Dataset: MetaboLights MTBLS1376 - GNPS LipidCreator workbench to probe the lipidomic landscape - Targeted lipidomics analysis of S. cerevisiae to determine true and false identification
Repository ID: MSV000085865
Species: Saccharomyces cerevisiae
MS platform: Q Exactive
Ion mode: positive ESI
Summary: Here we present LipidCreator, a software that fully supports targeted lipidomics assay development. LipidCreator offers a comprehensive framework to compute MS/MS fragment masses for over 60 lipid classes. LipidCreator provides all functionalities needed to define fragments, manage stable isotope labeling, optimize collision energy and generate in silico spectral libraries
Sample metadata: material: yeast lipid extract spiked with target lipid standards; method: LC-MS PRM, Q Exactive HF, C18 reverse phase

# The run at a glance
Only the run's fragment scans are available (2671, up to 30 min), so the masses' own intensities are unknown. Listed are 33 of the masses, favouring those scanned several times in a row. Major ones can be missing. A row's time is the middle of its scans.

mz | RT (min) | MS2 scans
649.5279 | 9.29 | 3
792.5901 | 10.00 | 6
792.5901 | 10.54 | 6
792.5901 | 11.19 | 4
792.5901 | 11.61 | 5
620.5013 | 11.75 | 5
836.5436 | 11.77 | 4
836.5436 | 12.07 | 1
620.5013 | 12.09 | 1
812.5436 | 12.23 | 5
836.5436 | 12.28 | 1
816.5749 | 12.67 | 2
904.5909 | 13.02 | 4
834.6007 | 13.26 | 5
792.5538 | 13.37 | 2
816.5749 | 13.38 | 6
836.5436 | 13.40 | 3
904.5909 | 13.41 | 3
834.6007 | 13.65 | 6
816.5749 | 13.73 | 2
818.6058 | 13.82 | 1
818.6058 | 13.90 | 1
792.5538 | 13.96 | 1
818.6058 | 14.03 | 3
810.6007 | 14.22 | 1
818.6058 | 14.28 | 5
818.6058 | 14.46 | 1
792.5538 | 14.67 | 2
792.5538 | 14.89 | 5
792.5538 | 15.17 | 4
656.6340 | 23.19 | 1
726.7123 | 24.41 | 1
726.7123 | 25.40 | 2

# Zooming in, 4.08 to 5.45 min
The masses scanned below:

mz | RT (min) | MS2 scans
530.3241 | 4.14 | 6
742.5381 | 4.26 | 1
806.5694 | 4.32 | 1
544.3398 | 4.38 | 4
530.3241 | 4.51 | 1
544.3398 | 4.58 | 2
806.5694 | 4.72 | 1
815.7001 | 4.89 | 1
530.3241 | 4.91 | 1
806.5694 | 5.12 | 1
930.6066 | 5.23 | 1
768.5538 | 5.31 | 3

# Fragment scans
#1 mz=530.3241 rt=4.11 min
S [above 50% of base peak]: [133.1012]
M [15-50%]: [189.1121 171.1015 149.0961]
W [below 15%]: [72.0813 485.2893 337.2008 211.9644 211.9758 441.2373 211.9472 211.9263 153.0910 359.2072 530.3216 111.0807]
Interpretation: Formula candidates: C27H49NO7P+ 0.61. If right, neutral C27H48NO7P, [M+H]+. Under C27H49NO7P+: fragments: 189.1121 C9H17O4+, 171.1015 C9H15O3+, 153.0910 C9H13O2+, 149.0961 C10H13O+, 133.1012 C10H13+, 72.0813 C4H10N+. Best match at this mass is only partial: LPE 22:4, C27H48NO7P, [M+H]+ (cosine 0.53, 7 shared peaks).

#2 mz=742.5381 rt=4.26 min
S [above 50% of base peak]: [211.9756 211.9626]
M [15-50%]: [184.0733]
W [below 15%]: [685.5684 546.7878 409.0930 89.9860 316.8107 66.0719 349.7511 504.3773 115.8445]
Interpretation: Tentative composition C41H77NO8P+.

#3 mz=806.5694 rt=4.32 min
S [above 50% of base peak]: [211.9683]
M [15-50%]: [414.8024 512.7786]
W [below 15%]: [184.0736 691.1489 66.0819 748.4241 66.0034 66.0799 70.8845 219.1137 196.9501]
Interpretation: Tentative composition C46H81NO8P+. Some main peaks are unassigned, so the spectrum may be mixed.

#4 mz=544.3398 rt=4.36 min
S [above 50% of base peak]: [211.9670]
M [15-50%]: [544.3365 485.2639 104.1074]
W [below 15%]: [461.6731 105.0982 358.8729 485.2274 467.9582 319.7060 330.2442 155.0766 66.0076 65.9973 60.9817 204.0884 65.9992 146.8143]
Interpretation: Tentative composition C28H51NO7P+. This scan alone may not settle the call. Some main peaks are unassigned, so the spectrum may be mixed.

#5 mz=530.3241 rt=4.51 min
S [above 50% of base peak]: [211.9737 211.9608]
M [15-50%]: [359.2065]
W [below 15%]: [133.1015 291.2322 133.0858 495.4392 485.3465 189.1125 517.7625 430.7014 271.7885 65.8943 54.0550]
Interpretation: Fragments with one fitting formula: 133.1015 C10H13+, 133.0858 C6H13O3+. No confident formula. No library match.

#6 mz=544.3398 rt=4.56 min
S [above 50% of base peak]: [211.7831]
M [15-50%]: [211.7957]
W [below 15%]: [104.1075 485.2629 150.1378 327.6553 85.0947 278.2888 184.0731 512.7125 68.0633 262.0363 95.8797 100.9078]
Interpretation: Tentative composition C28H51NO7P+. This scan alone may not settle the call. Some main peaks are unassigned, so the spectrum may be mixed.

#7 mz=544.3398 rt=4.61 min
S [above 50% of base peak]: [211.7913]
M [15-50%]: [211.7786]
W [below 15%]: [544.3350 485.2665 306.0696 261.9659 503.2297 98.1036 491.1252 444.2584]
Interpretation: Tentative composition C28H51NO7P+. This scan alone may not settle the call. Some main peaks are unassigned, so the spectrum may be mixed.

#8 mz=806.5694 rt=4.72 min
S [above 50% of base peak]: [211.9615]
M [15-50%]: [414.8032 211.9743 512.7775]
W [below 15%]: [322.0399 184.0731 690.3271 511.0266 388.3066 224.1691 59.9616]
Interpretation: Tentative composition C46H81NO8P+. Some main peaks are unassigned, so the spectrum may be mixed.

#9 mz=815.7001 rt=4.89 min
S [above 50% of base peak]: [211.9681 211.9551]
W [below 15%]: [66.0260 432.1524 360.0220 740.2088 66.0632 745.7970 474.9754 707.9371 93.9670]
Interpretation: Tentative composition C47H96N2O6P+. Some main peaks are unassigned, so the spectrum may be mixed.

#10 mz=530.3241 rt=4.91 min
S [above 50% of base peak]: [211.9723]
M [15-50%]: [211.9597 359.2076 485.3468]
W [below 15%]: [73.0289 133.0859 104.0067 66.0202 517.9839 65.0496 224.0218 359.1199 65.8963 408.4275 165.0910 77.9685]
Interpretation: Fragments with one fitting formula: 133.0859 C6H13O3+, 73.0289 C3H5O2+. No confident formula. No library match.

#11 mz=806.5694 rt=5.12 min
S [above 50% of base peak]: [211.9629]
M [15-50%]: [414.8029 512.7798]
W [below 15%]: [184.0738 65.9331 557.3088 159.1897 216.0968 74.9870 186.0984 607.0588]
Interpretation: Tentative composition C46H81NO8P+. Some main peaks are unassigned, so the spectrum may be mixed.

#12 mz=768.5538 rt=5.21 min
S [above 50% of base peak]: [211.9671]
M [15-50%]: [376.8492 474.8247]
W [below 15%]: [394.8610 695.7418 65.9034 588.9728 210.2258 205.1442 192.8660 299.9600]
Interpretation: Tentative composition C43H79NO8P+. This scan alone may not settle the call. Some main peaks are unassigned, so the spectrum may be mixed.

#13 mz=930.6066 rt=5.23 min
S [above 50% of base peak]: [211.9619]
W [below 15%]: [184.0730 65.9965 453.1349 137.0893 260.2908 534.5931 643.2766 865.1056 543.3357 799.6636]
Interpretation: Tentative composition C49H89NO13P+. Some main peaks are unassigned, so the spectrum may be mixed.

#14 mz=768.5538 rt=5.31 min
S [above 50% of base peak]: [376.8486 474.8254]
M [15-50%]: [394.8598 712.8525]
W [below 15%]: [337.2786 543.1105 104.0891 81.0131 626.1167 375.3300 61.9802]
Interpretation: Tentative composition C43H79NO8P+. This scan alone may not settle the call. Some main peaks are unassigned, so the spectrum may be mixed.

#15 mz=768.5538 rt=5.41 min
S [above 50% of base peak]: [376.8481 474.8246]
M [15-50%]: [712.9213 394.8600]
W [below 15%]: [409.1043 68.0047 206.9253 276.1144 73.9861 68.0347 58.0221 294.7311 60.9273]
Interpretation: Tentative composition C43H79NO8P+. This scan alone may not settle the call. Some main peaks are unassigned, so the spectrum may be mixed.

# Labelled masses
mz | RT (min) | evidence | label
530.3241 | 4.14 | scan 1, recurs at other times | not assigned (perhaps background, or a peak's tail)
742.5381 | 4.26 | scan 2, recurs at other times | tentatively C41H77NO8P+ (perhaps background, or a peak's tail)
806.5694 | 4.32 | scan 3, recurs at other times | tentatively C46H81NO8P+ (the spectrum may be mixed) (perhaps background, or a peak's tail)
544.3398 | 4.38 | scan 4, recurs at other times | tentatively C28H51NO7P+ (the spectrum may be mixed) (perhaps background, or a peak's tail)
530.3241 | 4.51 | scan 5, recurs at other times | not assigned (perhaps background, or a peak's tail)
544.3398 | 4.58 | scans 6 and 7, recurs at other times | tentatively C28H51NO7P+ (the spectrum may be mixed) (perhaps background, or a peak's tail)
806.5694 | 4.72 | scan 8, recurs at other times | tentatively C46H81NO8P+ (the spectrum may be mixed) (perhaps background, or a peak's tail)
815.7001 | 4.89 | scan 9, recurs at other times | tentatively C47H96N2O6P+ (the spectrum may be mixed) (perhaps background, or a peak's tail)
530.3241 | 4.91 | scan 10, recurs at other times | not assigned (perhaps background, or a peak's tail)
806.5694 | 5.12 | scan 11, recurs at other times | tentatively C46H81NO8P+ (the spectrum may be mixed) (perhaps background, or a peak's tail)
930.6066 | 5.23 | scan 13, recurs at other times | tentatively C49H89NO13P+ (the spectrum may be mixed) (perhaps background, or a peak's tail)
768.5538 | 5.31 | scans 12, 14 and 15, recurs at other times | tentatively C43H79NO8P+ (the spectrum may be mixed) (perhaps background, or a peak's tail)